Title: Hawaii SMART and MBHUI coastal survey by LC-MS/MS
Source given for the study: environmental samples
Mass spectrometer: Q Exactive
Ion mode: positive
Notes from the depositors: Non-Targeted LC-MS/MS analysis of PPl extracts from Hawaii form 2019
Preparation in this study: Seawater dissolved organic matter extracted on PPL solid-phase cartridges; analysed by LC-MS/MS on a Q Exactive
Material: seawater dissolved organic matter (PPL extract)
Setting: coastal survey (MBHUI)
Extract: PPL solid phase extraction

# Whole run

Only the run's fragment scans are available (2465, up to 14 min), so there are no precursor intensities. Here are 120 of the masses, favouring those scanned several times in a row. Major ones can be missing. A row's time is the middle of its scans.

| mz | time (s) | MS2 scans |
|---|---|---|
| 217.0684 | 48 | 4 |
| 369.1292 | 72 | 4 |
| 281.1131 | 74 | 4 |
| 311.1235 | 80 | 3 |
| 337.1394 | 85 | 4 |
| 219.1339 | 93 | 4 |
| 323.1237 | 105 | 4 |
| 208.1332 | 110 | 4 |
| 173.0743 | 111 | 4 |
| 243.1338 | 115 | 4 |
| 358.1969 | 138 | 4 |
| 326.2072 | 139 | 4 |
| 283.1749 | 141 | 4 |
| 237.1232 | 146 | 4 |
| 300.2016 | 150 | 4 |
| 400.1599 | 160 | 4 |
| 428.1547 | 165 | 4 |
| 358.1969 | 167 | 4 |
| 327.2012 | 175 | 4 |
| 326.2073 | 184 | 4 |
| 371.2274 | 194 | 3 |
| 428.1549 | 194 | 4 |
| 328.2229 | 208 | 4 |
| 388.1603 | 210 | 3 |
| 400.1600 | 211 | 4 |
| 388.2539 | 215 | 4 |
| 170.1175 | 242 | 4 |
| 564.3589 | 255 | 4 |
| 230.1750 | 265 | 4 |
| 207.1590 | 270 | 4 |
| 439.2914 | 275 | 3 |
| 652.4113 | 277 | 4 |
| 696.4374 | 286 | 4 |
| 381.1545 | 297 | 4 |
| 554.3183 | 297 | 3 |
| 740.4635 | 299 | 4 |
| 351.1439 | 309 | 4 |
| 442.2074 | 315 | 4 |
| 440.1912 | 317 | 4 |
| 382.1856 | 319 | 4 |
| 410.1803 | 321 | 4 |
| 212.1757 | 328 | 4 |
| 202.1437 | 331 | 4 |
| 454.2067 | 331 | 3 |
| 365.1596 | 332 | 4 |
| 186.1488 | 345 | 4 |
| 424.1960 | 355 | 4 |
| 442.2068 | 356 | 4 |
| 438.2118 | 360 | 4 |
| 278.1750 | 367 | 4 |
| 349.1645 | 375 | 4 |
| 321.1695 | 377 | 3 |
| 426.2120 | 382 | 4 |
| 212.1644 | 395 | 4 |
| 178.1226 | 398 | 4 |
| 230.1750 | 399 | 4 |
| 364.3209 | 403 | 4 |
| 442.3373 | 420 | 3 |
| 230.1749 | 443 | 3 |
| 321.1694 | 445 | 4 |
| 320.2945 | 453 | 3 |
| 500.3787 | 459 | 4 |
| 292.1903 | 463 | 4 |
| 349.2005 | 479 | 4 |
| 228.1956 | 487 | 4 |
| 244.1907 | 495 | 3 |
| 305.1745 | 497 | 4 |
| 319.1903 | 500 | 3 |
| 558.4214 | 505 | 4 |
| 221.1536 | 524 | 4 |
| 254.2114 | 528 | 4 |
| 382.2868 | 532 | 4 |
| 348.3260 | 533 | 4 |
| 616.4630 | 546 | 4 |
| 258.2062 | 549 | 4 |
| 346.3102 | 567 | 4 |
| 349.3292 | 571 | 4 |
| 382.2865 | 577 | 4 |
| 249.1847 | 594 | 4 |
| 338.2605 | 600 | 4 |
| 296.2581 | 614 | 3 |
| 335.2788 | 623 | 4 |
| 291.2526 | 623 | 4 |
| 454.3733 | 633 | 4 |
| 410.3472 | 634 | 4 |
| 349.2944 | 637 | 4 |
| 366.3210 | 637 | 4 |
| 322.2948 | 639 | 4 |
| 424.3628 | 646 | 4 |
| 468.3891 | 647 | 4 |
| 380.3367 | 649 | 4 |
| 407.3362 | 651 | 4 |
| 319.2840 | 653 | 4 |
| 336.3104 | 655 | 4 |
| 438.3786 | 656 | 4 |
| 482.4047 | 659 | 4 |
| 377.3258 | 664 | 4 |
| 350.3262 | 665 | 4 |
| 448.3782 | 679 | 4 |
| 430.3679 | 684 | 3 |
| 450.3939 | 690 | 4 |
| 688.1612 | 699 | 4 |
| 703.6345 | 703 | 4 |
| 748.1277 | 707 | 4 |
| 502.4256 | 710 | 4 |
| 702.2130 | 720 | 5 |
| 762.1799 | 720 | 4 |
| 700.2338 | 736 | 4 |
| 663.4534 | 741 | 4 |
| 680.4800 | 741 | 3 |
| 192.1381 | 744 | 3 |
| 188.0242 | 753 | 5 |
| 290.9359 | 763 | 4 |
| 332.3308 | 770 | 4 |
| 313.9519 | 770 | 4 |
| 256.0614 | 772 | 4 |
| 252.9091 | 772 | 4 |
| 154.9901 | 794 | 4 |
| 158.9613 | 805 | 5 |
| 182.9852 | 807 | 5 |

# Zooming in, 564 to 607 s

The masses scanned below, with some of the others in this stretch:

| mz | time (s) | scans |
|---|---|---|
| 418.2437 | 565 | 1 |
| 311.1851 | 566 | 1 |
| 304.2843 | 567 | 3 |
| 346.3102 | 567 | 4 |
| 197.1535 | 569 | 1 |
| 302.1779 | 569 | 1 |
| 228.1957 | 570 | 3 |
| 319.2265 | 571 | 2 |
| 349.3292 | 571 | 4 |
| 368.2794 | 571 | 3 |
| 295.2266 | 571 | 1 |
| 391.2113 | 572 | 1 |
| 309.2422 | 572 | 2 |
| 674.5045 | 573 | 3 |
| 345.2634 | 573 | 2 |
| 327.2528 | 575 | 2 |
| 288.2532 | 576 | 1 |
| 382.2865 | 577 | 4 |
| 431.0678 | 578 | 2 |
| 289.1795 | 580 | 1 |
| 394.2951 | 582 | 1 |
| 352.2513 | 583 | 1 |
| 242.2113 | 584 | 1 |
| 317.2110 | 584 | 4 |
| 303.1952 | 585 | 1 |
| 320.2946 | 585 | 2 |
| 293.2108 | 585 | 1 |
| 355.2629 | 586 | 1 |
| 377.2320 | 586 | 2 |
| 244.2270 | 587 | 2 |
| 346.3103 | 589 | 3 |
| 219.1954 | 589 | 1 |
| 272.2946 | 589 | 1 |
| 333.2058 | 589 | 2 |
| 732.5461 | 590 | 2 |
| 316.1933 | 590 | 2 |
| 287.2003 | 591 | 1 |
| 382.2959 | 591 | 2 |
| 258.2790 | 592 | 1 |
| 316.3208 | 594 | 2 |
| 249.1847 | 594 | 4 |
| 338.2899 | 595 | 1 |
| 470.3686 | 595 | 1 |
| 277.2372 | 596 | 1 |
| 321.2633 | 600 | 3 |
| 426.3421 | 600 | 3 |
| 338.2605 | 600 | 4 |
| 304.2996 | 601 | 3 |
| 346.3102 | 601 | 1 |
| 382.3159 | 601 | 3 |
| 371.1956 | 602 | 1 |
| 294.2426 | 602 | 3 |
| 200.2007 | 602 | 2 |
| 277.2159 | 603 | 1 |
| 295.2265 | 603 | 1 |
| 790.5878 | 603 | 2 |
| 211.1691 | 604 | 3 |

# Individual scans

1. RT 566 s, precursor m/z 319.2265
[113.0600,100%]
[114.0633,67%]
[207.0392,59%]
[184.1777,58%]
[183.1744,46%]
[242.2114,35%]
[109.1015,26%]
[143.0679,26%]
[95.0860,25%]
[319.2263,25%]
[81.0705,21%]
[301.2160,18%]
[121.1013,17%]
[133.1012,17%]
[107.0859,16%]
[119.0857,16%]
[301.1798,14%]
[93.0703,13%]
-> Ion formula C20H31O3+; adduct and structure open.
Fragment ions:
- m/z 81.0705 C6H9+
- m/z 93.0703 C7H9+
- m/z 95.0860 C7H11+
- m/z 107.0859 C8H11+
- m/z 109.1015 C8H13+
- m/z 113.0600 C6H9O2+
- m/z 119.0857 C9H11+
- m/z 121.1013 C9H13+ loss of C11H18O3
- m/z 133.1012 C10H13+ loss of C10H18O3
- m/z 183.1744 C12H23O+ loss of C8H8O2
- m/z 301.2160 C20H29O2+ loss of H2O
- m/z 319.2263 C20H31O3+ (precursor)

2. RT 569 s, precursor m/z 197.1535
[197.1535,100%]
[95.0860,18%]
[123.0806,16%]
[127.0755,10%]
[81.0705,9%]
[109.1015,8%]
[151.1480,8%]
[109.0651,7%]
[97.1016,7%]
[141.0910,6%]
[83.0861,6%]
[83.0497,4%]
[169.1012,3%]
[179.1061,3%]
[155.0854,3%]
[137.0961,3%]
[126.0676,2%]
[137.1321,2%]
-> Ion formula C12H21O2+; adduct and structure open.
Fragment ions:
- m/z 81.0705 C6H9+ loss of C6H12O2
- m/z 83.0497 C5H7O+ loss of C7H14O
- m/z 83.0861 C6H11+ loss of C6H10O2
- m/z 95.0860 C7H11+ loss of C5H10O2
- m/z 97.1016 C7H13+ loss of C5H8O2
- m/z 109.0651 C7H9O+ loss of C5H12O
- m/z 109.1015 C8H13+ loss of C4H8O2
- m/z 123.0806 C8H11O+ loss of C4H10O
- m/z 127.0755 C7H11O2+ loss of C5H10
- m/z 137.0961 C9H13O+ loss of C3H8O
- m/z 137.1321 C10H17+ loss of C2H4O2
- m/z 141.0910 C8H13O2+ loss of C4H8
- m/z 151.1480 C11H19+ loss of CH2O2
- m/z 197.1535 C12H21O2+ (precursor)

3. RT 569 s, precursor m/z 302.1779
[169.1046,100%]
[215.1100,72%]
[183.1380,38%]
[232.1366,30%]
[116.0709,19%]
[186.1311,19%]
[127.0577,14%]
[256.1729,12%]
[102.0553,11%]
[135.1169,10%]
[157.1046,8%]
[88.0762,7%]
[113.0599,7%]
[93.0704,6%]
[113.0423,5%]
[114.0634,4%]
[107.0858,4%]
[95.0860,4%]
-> Ion C15H28NO3S+, likely [M+H]+ of C15H27NO3S; structure open.
Fragment ions:
- m/z 88.0762 C4H10NO+
- m/z 93.0704 C7H9+
- m/z 102.0553 C4H8NO2+
- m/z 107.0858 C8H11+ loss of C7H17NO3S
- m/z 113.0423 C6H9S+ loss of C9H19NO3
- m/z 113.0599 C6H9O2+ loss of C9H19NOS
- m/z 116.0709 C5H10NO2+ loss of C10H18OS
- m/z 127.0577 C7H11S+ loss of C8H17NO3
- m/z 135.1169 C10H15+ loss of C5H13NO3S
- m/z 157.1046 C9H17S+ loss of C6H11NO3
- m/z 169.1046 C10H17S+ loss of C5H11NO3
- m/z 183.1380 C11H19O2+ loss of C4H9NOS
- m/z 186.1311 C10H20NS+ loss of C5H8O3
- m/z 215.1100 C11H19O2S+ loss of C4H9NO
- m/z 232.1366 C11H22NO2S+ loss of C4H6O
- m/z 256.1729 C14H26NOS+ loss of CH2O2

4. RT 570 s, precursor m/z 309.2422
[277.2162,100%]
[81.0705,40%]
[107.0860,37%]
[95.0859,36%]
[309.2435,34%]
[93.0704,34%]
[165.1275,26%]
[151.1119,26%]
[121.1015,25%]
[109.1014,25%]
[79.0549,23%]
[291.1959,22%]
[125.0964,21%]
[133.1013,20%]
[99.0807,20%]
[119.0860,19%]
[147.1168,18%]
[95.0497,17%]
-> Ion formula C19H33O3+; adduct and structure open. Class: Fatty Acyls.
Fragment ions:
- m/z 79.0549 C6H7+
- m/z 81.0705 C6H9+
- m/z 93.0704 C7H9+
- m/z 95.0497 C6H7O+
- m/z 95.0859 C7H11+
- m/z 99.0807 C6H11O+
- m/z 107.0860 C8H11+
- m/z 109.1014 C8H13+
- m/z 119.0860 C9H11+ loss of C10H22O3
- m/z 121.1015 C9H13+ loss of C10H20O3
- m/z 125.0964 C8H13O+ loss of C11H20O2
- m/z 133.1013 C10H13+ loss of C9H20O3
- m/z 147.1168 C11H15+ loss of C8H18O3
- m/z 151.1119 C10H15O+ loss of C9H18O2
- m/z 165.1275 C11H17O+ loss of C8H16O2
- m/z 277.2162 C18H29O2+ loss of CH4O
- m/z 309.2435 C19H33O3+ (precursor)

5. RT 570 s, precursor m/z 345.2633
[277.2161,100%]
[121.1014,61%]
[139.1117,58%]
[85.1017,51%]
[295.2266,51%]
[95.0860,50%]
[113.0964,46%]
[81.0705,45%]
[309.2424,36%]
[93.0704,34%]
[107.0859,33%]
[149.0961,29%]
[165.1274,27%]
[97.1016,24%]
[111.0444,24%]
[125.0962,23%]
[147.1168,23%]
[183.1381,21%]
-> Tentatively the lipid FA 18:1;O3 methyl ester (C19H36O5, [M+H]+).
Fragment ions:
- m/z 81.0705 C6H9+
- m/z 85.1017 C6H13+
- m/z 93.0704 C7H9+
- m/z 95.0860 C7H11+
- m/z 97.1016 C7H13+
- m/z 107.0859 C8H11+
- m/z 111.0444 C6H7O2+
- m/z 113.0964 C7H13O+
- m/z 121.1014 C9H13+
- m/z 125.0962 C8H13O+
- m/z 139.1117 C9H15O+
- m/z 147.1168 C11H15+
- m/z 149.0961 C10H13O+
- m/z 165.1274 C11H17O+
- m/z 183.1381 C11H19O2+ loss of C8H18O3
- m/z 277.2161 C18H29O2+
- m/z 295.2266 C18H31O3+
- m/z 309.2424 C19H33O3+ loss of 2 H2O

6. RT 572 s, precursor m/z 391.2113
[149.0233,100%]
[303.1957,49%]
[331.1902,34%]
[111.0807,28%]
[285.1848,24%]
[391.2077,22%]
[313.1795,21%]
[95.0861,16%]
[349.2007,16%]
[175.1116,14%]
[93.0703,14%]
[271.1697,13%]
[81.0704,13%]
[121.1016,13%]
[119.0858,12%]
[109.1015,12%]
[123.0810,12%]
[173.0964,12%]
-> Ion formula C22H31O6+; adduct and structure open.
Fragment ions:
- m/z 81.0704 C6H9+
- m/z 93.0703 C7H9+
- m/z 95.0861 C7H11+
- m/z 109.1015 C8H13+
- m/z 111.0807 C7H11O+
- m/z 119.0858 C9H11+
- m/z 121.1016 C9H13+
- m/z 123.0810 C8H11O+
- m/z 149.0233 C8H5O3+
- m/z 173.0964 C12H13O+
- m/z 175.1116 C12H15O+
- m/z 271.1697 C18H23O2+ loss of C4H8O4
- m/z 285.1848 C19H25O2+ loss of C3H6O4
- m/z 303.1957 C19H27O3+ loss of C3H4O3
- m/z 331.1902 C20H27O4+ loss of C2H4O2
- m/z 349.2007 C20H29O5+ loss of C2H2O

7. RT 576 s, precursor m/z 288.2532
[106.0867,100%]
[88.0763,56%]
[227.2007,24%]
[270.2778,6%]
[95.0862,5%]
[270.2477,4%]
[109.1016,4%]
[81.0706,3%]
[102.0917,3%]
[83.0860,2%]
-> Neutral formula C16H33NO3 ([M+H]+); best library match Lauryl diethanolamide, SMILES CCCCCCCCCCCC(=O)N(CCO)CCO. Chain isomers are possible.
Fragment ions:
- m/z 81.0706 C6H9+
- m/z 83.0860 C6H11+
- m/z 88.0763 C4H10NO+
- m/z 95.0862 C7H11+
- m/z 106.0867 C4H12NO2+ loss of C12H22O
- m/z 109.1016 C8H13+
- m/z 227.2007 C14H27O2+ loss of C2H7NO

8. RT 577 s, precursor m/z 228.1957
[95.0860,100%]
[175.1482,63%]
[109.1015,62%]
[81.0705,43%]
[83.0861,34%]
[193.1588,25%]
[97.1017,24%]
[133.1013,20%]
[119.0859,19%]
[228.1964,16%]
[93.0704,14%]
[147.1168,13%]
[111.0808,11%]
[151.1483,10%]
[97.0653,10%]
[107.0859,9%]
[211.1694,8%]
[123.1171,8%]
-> Ion formula C13H26NO2+; adduct and structure open.
Fragment ions:
- m/z 81.0705 C6H9+ loss of C7H17NO2
- m/z 83.0861 C6H11+ loss of C7H15NO2
- m/z 93.0704 C7H9+
- m/z 95.0860 C7H11+ loss of C6H15NO2
- m/z 97.0653 C6H9O+ loss of C7H17NO
- m/z 97.1017 C7H13+ loss of C6H13NO2
- m/z 107.0859 C8H11+
- m/z 109.1015 C8H13+ loss of C5H13NO2
- m/z 111.0808 C7H11O+ loss of C6H15NO
- m/z 119.0859 C9H11+
- m/z 123.1171 C9H15+ loss of C4H11NO2
- m/z 133.1013 C10H13+
- m/z 147.1168 C11H15+
- m/z 151.1483 C11H19+ loss of C2H7NO2
- m/z 175.1482 C13H19+ loss of 2 H2O + NH3
- m/z 193.1588 C13H21O+ loss of H2O + NH3
- m/z 211.1694 C13H23O2+ loss of NH3
- m/z 228.1964 C13H26NO2+ (precursor)

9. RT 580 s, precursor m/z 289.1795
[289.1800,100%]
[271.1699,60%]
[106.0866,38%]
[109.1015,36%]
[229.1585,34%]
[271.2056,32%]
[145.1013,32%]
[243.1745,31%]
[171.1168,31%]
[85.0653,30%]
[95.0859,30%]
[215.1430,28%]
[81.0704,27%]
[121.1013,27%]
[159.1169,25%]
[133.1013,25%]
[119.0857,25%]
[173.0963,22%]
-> Ion formula C18H25O3+; adduct and structure open.
Fragment ions:
- m/z 81.0704 C6H9+
- m/z 85.0653 C5H9O+
- m/z 95.0859 C7H11+ loss of C11H14O3
- m/z 109.1015 C8H13+ loss of C10H12O3
- m/z 119.0857 C9H11+ loss of C9H14O3
- m/z 121.1013 C9H13+ loss of C9H12O3
- m/z 133.1013 C10H13+ loss of C8H12O3
- m/z 145.1013 C11H13+ loss of C7H12O3
- m/z 159.1169 C12H15+ loss of C6H10O3
- m/z 171.1168 C13H15+ loss of C5H10O3
- m/z 173.0963 C12H13O+ loss of C6H12O2
- m/z 215.1430 C15H19O+ loss of C3H6O2
- m/z 229.1585 C16H21O+ loss of C2H4O2
- m/z 243.1745 C17H23O+ loss of CH2O2
- m/z 271.1699 C18H23O2+ loss of H2O
- m/z 289.1800 C18H25O3+ (precursor)

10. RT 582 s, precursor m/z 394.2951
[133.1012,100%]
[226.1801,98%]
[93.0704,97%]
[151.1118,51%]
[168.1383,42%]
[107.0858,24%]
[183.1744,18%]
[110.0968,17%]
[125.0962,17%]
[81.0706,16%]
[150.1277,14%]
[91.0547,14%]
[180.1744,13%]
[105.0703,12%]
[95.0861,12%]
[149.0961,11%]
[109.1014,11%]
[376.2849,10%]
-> Ion formula C23H40NO4+; adduct and structure open. Class: Fatty Acyls.
Fragment ions:
- m/z 81.0706 C6H9+
- m/z 91.0547 C7H7+
- m/z 93.0704 C7H9+
- m/z 95.0861 C7H11+
- m/z 105.0703 C8H9+
- m/z 107.0858 C8H11+
- m/z 109.1014 C8H13+
- m/z 110.0968 C7H12N+
- m/z 125.0962 C8H13O+
- m/z 133.1012 C10H13+
- m/z 149.0961 C10H13O+
- m/z 150.1277 C10H16N+
- m/z 151.1118 C10H15O+
- m/z 168.1383 C10H18NO+
- m/z 180.1744 C12H22N+
- m/z 183.1744 C12H23O+
- m/z 226.1801 C13H24NO2+ loss of C10H16O2
- m/z 376.2849 C23H38NO3+ loss of H2O

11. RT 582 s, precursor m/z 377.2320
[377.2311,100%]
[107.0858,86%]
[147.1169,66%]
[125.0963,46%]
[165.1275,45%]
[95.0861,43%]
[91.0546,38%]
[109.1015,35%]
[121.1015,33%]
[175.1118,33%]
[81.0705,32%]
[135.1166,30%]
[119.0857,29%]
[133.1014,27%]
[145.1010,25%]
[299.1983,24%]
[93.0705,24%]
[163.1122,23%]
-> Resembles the [M+H]+ spectrum of 3-HYDROXY-4-(SUCCIN-2-YL)-CARYOLANE delta-LACTONE (CC12CCC3C(CC3(C)C)C3(C1)OC(=O)CC(C(=O)O)C3CC2, m/z 321.2060); the precursor differs by +C3H4O. Formula C22H32O5, [M+H]+. The formula is firmer than the structure.
Fragment ions:
- m/z 81.0705 C6H9+
- m/z 91.0546 C7H7+
- m/z 93.0705 C7H9+
- m/z 95.0861 C7H11+
- m/z 107.0858 C8H11+
- m/z 109.1015 C8H13+
- m/z 119.0857 C9H11+
- m/z 121.1015 C9H13+
- m/z 125.0963 C8H13O+
- m/z 133.1014 C10H13+
- m/z 135.1166 C10H15+
- m/z 145.1010 C11H13+
- m/z 147.1169 C11H15+
- m/z 163.1122 C11H15O+
- m/z 165.1275 C11H17O+
- m/z 175.1118 C12H15O+
- m/z 377.2311 C22H33O5+ (precursor)

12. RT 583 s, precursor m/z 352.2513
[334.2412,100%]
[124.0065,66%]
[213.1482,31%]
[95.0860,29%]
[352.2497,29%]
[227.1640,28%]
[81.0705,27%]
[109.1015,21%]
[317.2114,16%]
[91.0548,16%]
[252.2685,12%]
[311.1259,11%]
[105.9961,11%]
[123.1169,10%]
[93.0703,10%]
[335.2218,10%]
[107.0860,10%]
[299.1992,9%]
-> Ion C17H38NO4S+, likely [M+H]+ of C17H37NO4S; structure open.
Fragment ions:
- m/z 81.0705 C6H9+
- m/z 91.0548 C7H7+
- m/z 93.0703 C7H9+
- m/z 95.0860 C7H11+
- m/z 105.9961 C2H4NO2S+
- m/z 107.0860 C8H11+
- m/z 109.1015 C8H13+
- m/z 123.1169 C9H15+
- m/z 124.0065 C2H6NO3S+
- m/z 252.2685 C17H34N+
- m/z 334.2412 C17H36NO3S+ loss of H2O
- m/z 352.2497 C17H38NO4S+ (precursor)

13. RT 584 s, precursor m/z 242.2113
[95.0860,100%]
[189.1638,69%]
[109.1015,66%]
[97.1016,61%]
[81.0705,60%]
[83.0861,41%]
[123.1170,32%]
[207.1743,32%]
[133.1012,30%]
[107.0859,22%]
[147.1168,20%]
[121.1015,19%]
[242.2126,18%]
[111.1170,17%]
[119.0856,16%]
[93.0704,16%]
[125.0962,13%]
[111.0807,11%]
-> Ion formula C14H28NO2+; adduct and structure open.
Fragment ions:
- m/z 81.0705 C6H9+ loss of C8H19NO2
- m/z 83.0861 C6H11+ loss of C8H17NO2
- m/z 93.0704 C7H9+
- m/z 95.0860 C7H11+ loss of C7H17NO2
- m/z 97.1016 C7H13+ loss of C7H15NO2
- m/z 107.0859 C8H11+
- m/z 109.1015 C8H13+ loss of C6H15NO2
- m/z 111.0807 C7H11O+ loss of C7H17NO
- m/z 111.1170 C8H15+ loss of C6H13NO2
- m/z 119.0856 C9H11+
- m/z 121.1015 C9H13+
- m/z 123.1170 C9H15+ loss of C5H13NO2
- m/z 125.0962 C8H13O+ loss of C6H15NO
- m/z 133.1012 C10H13+
- m/z 147.1168 C11H15+
- m/z 189.1638 C14H21+ loss of 2 H2O + NH3
- m/z 207.1743 C14H23O+ loss of H2O + NH3
- m/z 242.2126 C14H28NO2+ (precursor)

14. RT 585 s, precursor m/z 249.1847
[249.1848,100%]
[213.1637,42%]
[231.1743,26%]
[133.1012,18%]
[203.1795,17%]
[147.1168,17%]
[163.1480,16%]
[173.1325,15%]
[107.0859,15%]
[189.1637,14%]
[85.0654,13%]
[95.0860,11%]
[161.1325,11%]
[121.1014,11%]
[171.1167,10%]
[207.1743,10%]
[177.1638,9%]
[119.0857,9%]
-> Ion formula C16H25O2+; adduct and structure open.
Fragment ions:
- m/z 85.0654 C5H9O+ loss of C11H16O
- m/z 95.0860 C7H11+ loss of C9H14O2
- m/z 107.0859 C8H11+ loss of C8H14O2
- m/z 119.0857 C9H11+ loss of C7H14O2
- m/z 121.1014 C9H13+ loss of C7H12O2
- m/z 133.1012 C10H13+ loss of C6H12O2
- m/z 147.1168 C11H15+ loss of C5H10O2
- m/z 161.1325 C12H17+ loss of C4H8O2
- m/z 163.1480 C12H19+ loss of C4H6O2
- m/z 171.1167 C13H15+
- m/z 173.1325 C13H17+ loss of C3H8O2
- m/z 177.1638 C13H21+ loss of C3H4O2
- m/z 189.1637 C14H21+ loss of C2H4O2
- m/z 203.1795 C15H23+ loss of CH2O2
- m/z 207.1743 C14H23O+ loss of C2H2O
- m/z 213.1637 C16H21+ loss of 2 H2O
- m/z 231.1743 C16H23O+ loss of H2O
- m/z 249.1848 C16H25O2+ (precursor)

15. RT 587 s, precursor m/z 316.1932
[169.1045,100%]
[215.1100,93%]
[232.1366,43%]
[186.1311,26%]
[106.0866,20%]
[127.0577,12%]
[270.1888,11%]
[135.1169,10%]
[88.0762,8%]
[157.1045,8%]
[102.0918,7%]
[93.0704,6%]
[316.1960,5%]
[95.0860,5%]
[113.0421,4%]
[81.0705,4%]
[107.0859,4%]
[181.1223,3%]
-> Ion C16H30NO3S+, likely [M+H]+ of C16H29NO3S; structure open.
Fragment ions:
- m/z 88.0762 C4H10NO+
- m/z 93.0704 C7H9+
- m/z 95.0860 C7H11+
- m/z 102.0918 C5H12NO+
- m/z 106.0866 C4H12NO2+
- m/z 113.0421 C6H9S+
- m/z 127.0577 C7H11S+ loss of C9H19NO3
- m/z 135.1169 C10H15+ loss of C6H15NO3S
- m/z 157.1045 C9H17S+ loss of C7H13NO3
- m/z 169.1045 C10H17S+ loss of C6H13NO3
- m/z 186.1311 C10H20NS+ loss of C6H10O3
- m/z 215.1100 C11H19O2S+ loss of C5H11NO
- m/z 232.1366 C11H22NO2S+ loss of C5H8O
- m/z 270.1888 C15H28NOS+ loss of CH2O2
- m/z 316.1960 C16H30NO3S+ (precursor)

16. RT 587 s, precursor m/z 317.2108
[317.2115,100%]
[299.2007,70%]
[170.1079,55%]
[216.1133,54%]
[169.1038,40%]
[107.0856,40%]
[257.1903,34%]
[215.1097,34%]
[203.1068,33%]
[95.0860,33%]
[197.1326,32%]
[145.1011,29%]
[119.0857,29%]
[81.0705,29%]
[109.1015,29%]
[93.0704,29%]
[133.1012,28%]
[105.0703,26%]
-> Ion formula C20H29O3+; adduct and structure open.
Fragment ions:
- m/z 81.0705 C6H9+
- m/z 93.0704 C7H9+
- m/z 95.0860 C7H11+
- m/z 105.0703 C8H9+
- m/z 107.0856 C8H11+
- m/z 109.1015 C8H13+
- m/z 119.0857 C9H11+ loss of C11H18O3
- m/z 133.1012 C10H13+ loss of C10H16O3
- m/z 145.1011 C11H13+ loss of C9H16O3
- m/z 197.1326 C15H17+ loss of C5H12O3
- m/z 203.1068 C13H15O2+ loss of C7H14O
- m/z 257.1903 C18H25O+ loss of C2H4O2
- m/z 299.2007 C20H27O2+ loss of H2O
- m/z 317.2115 C20H29O3+ (precursor)

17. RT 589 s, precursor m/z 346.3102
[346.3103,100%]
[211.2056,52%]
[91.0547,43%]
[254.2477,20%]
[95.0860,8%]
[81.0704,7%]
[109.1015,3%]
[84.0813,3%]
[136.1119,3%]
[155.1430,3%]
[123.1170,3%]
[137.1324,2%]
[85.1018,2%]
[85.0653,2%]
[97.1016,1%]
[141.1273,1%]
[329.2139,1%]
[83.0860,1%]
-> Ion formula C23H40NO+; adduct and structure open. Class: Benzene and substituted derivatives.
Fragment ions:
- m/z 81.0704 C6H9+
- m/z 84.0813 C5H10N+
- m/z 91.0547 C7H7+
- m/z 95.0860 C7H11+
- m/z 109.1015 C8H13+
- m/z 123.1170 C9H15+
- m/z 136.1119 C9H14N+
- m/z 137.1324 C10H17+
- m/z 155.1430 C10H19O+ loss of C13H21N
- m/z 211.2056 C14H27O+ loss of C9H13N
- m/z 254.2477 C16H32NO+ loss of C7H8
- m/z 346.3103 C23H40NO+ (precursor)

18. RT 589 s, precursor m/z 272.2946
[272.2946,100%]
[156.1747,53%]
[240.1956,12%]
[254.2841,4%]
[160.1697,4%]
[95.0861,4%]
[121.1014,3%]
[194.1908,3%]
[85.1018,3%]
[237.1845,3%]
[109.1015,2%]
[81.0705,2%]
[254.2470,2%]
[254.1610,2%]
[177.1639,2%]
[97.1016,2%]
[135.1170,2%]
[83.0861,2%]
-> Ion C17H38NO+, likely [M+H]+ of C17H37NO; structure open.
Fragment ions:
- m/z 81.0705 C6H9+
- m/z 83.0861 C6H11+
- m/z 85.1018 C6H13+ loss of C11H25NO
- m/z 95.0861 C7H11+
- m/z 97.1016 C7H13+
- m/z 109.1015 C8H13+
- m/z 156.1747 C10H22N+ loss of C7H16O
- m/z 160.1697 C9H22NO+ loss of C8H16
- m/z 254.2841 C17H36N+ loss of H2O
- m/z 272.2946 C17H38NO+ (precursor)

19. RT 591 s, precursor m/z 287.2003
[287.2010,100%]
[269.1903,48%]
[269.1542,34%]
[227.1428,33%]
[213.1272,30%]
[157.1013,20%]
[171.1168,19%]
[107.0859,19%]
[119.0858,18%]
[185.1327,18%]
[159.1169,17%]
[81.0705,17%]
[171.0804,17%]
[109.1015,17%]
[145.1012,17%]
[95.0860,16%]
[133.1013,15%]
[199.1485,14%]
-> Ion formula C19H27O2+; adduct and structure open.
Fragment ions:
- m/z 81.0705 C6H9+
- m/z 95.0860 C7H11+ loss of C12H16O2
- m/z 107.0859 C8H11+ loss of C11H16O2
- m/z 109.1015 C8H13+ loss of C11H14O2
- m/z 119.0858 C9H11+ loss of C10H16O2
- m/z 133.1013 C10H13+ loss of C9H14O2
- m/z 145.1012 C11H13+ loss of C8H14O2
- m/z 157.1013 C12H13+ loss of C7H14O2
- m/z 159.1169 C12H15+ loss of C7H12O2
- m/z 171.0804 C12H11O+ loss of C7H16O
- m/z 171.1168 C13H15+ loss of C6H12O2
- m/z 185.1327 C14H17+ loss of C5H10O2
- m/z 199.1485 C15H19+ loss of C4H8O2
- m/z 213.1272 C15H17O+ loss of C4H10O
- m/z 227.1428 C16H19O+ loss of C3H8O
- m/z 269.1903 C19H25O+ loss of H2O
- m/z 287.2010 C19H27O2+ (precursor)

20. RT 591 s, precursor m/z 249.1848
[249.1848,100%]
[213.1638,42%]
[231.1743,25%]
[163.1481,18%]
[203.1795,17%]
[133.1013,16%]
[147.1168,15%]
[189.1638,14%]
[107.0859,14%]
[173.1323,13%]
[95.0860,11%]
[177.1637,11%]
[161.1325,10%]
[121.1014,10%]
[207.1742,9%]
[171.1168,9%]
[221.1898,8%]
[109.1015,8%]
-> Ion formula C16H25O2+; adduct and structure open.
Fragment ions:
- m/z 95.0860 C7H11+ loss of C9H14O2
- m/z 107.0859 C8H11+ loss of C8H14O2
- m/z 109.1015 C8H13+ loss of C8H12O2
- m/z 121.1014 C9H13+ loss of C7H12O2
- m/z 133.1013 C10H13+ loss of C6H12O2
- m/z 147.1168 C11H15+ loss of C5H10O2
- m/z 161.1325 C12H17+ loss of C4H8O2
- m/z 163.1481 C12H19+ loss of C4H6O2
- m/z 171.1168 C13H15+
- m/z 173.1323 C13H17+ loss of C3H8O2
- m/z 177.1637 C13H21+ loss of C3H4O2
- m/z 189.1638 C14H21+ loss of C2H4O2
- m/z 203.1795 C15H23+ loss of CH2O2
- m/z 207.1742 C14H23O+ loss of C2H2O
- m/z 213.1638 C16H21+ loss of 2 H2O
- m/z 221.1898 C15H25O+ loss of CO
- m/z 231.1743 C16H23O+ loss of H2O
- m/z 249.1848 C16H25O2+ (precursor)

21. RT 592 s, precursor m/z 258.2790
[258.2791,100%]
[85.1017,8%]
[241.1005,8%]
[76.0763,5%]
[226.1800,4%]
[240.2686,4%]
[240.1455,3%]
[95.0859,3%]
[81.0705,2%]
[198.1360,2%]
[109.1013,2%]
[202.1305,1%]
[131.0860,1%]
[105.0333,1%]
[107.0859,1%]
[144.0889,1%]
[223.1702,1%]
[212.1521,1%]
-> Ion C16H36NO+, likely [M+H]+ of C16H35NO; structure open.

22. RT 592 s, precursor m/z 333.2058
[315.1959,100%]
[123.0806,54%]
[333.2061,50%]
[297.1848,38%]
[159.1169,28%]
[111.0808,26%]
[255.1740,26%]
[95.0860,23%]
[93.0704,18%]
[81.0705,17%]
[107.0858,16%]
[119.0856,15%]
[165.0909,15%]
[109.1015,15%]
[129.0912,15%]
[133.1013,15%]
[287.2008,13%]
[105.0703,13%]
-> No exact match. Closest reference: 3,8,12,16-tetramethyl-7,18-dioxatricyclo[13.3.0.06,8]octadeca-2,11,15-trien-17-one, CC1=CCCC2(C)OC2CCC(C)=CC2OC(=O)C(C)=C2CC1 ([M+H]+ 317.2111), shifted by +15.9949 (+O). Likely C20H28O4, observed as [M+H]+. The link is tentative.
Fragment ions:
- m/z 81.0705 C6H9+
- m/z 93.0704 C7H9+
- m/z 95.0860 C7H11+
- m/z 105.0703 C8H9+
- m/z 107.0858 C8H11+
- m/z 109.1015 C8H13+
- m/z 111.0808 C7H11O+
- m/z 119.0856 C9H11+
- m/z 123.0806 C8H11O+
- m/z 133.1013 C10H13+
- m/z 159.1169 C12H15+ loss of C8H14O4
- m/z 165.0909 C10H13O2+ loss of C10H16O2
- m/z 287.2008 C19H27O2+ loss of CH2O2
- m/z 297.1848 C20H25O2+ loss of 2 H2O
- m/z 315.1959 C20H27O3+ loss of H2O
- m/z 333.2061 C20H29O4+ (precursor)

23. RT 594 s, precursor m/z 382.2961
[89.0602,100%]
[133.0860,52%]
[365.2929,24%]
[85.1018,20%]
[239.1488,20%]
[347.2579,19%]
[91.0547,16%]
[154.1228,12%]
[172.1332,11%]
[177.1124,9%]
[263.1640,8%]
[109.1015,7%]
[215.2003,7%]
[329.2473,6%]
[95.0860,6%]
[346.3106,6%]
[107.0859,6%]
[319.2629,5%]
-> Ion formula C22H40NO4+; adduct and structure open.
Fragment ions:
- m/z 85.1018 C6H13+
- m/z 91.0547 C7H7+
- m/z 95.0860 C7H11+
- m/z 107.0859 C8H11+
- m/z 109.1015 C8H13+
- m/z 154.1228 C9H16NO+
- m/z 172.1332 C9H18NO2+
- m/z 215.2003 C13H27O2+ loss of C9H13NO2
- m/z 329.2473 C22H33O2+ loss of 2 H2O + NH3
- m/z 347.2579 C22H35O3+ loss of H2O + NH3
- m/z 365.2929 C22H39NO3+•

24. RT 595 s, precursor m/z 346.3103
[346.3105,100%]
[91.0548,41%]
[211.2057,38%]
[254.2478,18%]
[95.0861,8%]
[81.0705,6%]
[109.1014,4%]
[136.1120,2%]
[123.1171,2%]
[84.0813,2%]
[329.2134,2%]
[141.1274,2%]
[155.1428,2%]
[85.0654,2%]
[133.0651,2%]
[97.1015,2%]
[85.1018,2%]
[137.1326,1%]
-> Ion C23H40NO+, likely [M]+ of C23H40NO; structure open.
Structure candidates for C23H40NO [M]+, most likely first:
- CC(=O)CCCCCCCCCCCC[N+](C)(C)Cc1ccccc1 0.06
- CCCCCCCCCCCC(=O)CC[N+](C)(C)Cc1ccccc1 (in silico) 0.04
- CCCCCCCCC(=O)CCCCC[N+](C)(C)Cc1ccccc1 (in silico) 0.03
- something else 0.87
Fragment ions:
- m/z 81.0705 C6H9+
- m/z 84.0813 C5H10N+
- m/z 85.0654 C5H9O+
- m/z 91.0548 C7H7+
- m/z 95.0861 C7H11+
- m/z 109.1014 C8H13+
- m/z 123.1171 C9H15+
- m/z 133.0651 C9H9O+
- m/z 136.1120 C9H14N+
- m/z 141.1274 C9H17O+
- m/z 155.1428 C10H19O+ loss of C13H21N
- m/z 211.2057 C14H27O+ loss of C9H13N
- m/z 254.2478 C16H32NO+ loss of C7H8
- m/z 346.3105 C23H40NO+ (precursor)

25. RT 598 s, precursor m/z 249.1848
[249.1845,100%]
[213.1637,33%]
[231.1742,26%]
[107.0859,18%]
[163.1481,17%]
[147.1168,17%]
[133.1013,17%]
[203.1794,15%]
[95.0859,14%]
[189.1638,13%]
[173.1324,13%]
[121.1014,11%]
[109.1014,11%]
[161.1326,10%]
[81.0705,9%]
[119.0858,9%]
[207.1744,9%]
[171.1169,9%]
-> Ion formula C16H25O2+; adduct and structure open.
Fragment ions:
- m/z 81.0705 C6H9+ loss of C10H16O2
- m/z 95.0859 C7H11+ loss of C9H14O2
- m/z 107.0859 C8H11+ loss of C8H14O2
- m/z 109.1014 C8H13+ loss of C8H12O2
- m/z 119.0858 C9H11+ loss of C7H14O2
- m/z 121.1014 C9H13+ loss of C7H12O2
- m/z 133.1013 C10H13+ loss of C6H12O2
- m/z 147.1168 C11H15+ loss of C5H10O2
- m/z 161.1326 C12H17+ loss of C4H8O2
- m/z 163.1481 C12H19+ loss of C4H6O2
- m/z 171.1169 C13H15+
- m/z 173.1324 C13H17+ loss of C3H8O2
- m/z 189.1638 C14H21+ loss of C2H4O2
- m/z 203.1794 C15H23+ loss of CH2O2
- m/z 207.1744 C14H23O+ loss of C2H2O
- m/z 213.1637 C16H21+ loss of 2 H2O
- m/z 231.1742 C16H23O+ loss of H2O
- m/z 249.1845 C16H25O2+ (precursor)

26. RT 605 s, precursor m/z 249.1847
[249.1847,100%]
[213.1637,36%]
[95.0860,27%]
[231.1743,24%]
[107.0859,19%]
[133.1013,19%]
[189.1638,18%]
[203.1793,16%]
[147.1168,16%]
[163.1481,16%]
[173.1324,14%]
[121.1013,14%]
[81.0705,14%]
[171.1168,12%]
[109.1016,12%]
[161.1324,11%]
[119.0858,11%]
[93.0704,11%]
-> Ion formula C16H25O2+; adduct and structure open.
Fragment ions:
- m/z 81.0705 C6H9+ loss of C10H16O2
- m/z 93.0704 C7H9+ loss of C9H16O2
- m/z 95.0860 C7H11+ loss of C9H14O2
- m/z 107.0859 C8H11+ loss of C8H14O2
- m/z 109.1016 C8H13+ loss of C8H12O2
- m/z 119.0858 C9H11+ loss of C7H14O2
- m/z 121.1013 C9H13+ loss of C7H12O2
- m/z 133.1013 C10H13+ loss of C6H12O2
- m/z 147.1168 C11H15+ loss of C5H10O2
- m/z 161.1324 C12H17+ loss of C4H8O2
- m/z 163.1481 C12H19+ loss of C4H6O2
- m/z 171.1168 C13H15+
- m/z 173.1324 C13H17+ loss of C3H8O2
- m/z 189.1638 C14H21+ loss of C2H4O2
- m/z 203.1793 C15H23+ loss of CH2O2
- m/z 213.1637 C16H21+ loss of 2 H2O
- m/z 231.1743 C16H23O+ loss of H2O
- m/z 249.1847 C16H25O2+ (precursor)

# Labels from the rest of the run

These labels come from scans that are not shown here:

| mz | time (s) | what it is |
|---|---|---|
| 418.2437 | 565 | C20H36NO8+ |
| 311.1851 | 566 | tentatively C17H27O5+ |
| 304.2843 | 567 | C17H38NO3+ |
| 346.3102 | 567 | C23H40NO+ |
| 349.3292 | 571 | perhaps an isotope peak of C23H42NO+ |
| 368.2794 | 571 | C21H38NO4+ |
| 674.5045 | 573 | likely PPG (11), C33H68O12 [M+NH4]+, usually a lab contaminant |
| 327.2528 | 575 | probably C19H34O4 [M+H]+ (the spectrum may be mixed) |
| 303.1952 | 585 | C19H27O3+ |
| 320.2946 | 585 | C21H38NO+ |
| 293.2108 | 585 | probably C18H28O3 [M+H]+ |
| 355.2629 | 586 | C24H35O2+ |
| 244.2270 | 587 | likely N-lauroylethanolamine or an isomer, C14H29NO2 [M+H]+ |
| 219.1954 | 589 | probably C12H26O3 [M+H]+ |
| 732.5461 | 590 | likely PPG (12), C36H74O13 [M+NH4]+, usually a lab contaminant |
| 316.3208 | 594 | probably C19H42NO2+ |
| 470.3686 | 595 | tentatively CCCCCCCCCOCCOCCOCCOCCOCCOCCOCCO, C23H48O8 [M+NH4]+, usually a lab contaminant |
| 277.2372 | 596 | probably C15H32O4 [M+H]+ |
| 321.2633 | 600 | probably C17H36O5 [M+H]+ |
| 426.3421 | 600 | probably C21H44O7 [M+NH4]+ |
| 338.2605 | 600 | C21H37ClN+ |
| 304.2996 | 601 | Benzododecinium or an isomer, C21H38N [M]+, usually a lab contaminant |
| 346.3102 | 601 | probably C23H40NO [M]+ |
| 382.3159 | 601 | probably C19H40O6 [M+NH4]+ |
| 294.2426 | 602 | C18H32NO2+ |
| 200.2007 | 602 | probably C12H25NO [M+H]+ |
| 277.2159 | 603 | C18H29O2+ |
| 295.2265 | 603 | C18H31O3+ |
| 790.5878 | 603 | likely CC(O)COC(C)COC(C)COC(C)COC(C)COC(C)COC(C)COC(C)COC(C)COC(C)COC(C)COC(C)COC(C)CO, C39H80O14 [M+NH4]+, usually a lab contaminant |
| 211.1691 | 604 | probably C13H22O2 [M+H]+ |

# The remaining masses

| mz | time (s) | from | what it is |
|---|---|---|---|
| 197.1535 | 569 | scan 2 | C12H21O2+ |
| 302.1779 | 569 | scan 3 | probably C15H27NO3S [M+H]+ |
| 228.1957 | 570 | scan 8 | C13H26NO2+ |
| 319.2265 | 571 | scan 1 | C20H31O3+ |
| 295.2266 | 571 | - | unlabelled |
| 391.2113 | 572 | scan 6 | C22H31O6+ |
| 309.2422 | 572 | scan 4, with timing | probably [M+H-2H2O]+ of the molecule that gives 345.2634 (tentatively FA 18:1;O3 methyl ester) |
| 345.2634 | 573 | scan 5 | tentatively FA 18:1;O3 methyl ester, C19H36O5 [M+H]+ |
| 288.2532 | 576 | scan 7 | putatively Lauryl diethanolamide or an isomer, C16H33NO3 [M+H]+, usually a lab contaminant |
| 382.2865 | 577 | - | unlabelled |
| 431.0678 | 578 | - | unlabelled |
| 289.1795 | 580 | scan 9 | C18H25O3+ |
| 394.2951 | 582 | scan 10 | C23H40NO4+ |
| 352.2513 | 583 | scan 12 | probably C17H37NO4S [M+H]+ |
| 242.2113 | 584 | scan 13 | C14H28NO2+ |
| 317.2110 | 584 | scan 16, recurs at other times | C20H29O3+ (perhaps background, or a peak's tail) |
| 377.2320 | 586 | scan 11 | probably C22H32O5 [M+H]+ |
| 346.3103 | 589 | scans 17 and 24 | probably C23H40NO [M]+ |
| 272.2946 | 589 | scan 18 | probably C17H37NO [M+H]+ |
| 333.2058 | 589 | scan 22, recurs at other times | probably C20H28O4 [M+H]+ (perhaps background, or a peak's tail) |
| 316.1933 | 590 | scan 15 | probably C16H29NO3S [M+H]+ |
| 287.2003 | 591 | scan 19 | C19H27O2+ |
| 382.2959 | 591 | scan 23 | C22H40NO4+ |
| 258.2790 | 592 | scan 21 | probably C16H35NO [M+H]+ |
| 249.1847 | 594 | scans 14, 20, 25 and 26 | C16H25O2+ |
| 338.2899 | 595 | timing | probably [M+NH4]+ of the molecule that gives 321.2633 (C17H36O5) |
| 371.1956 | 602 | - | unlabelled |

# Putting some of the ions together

- At 573 s, 2 masses probably come from one molecule, tentatively FA 18:1;O3 methyl ester (C19H36O5): 345.2634 [M+H]+ and 309.2422 [M+H-2H2O]+.
- At 600 s, 2 masses probably come from one molecule, C17H36O5: 321.2633 [M+H]+ and 338.2899 [M+NH4]+.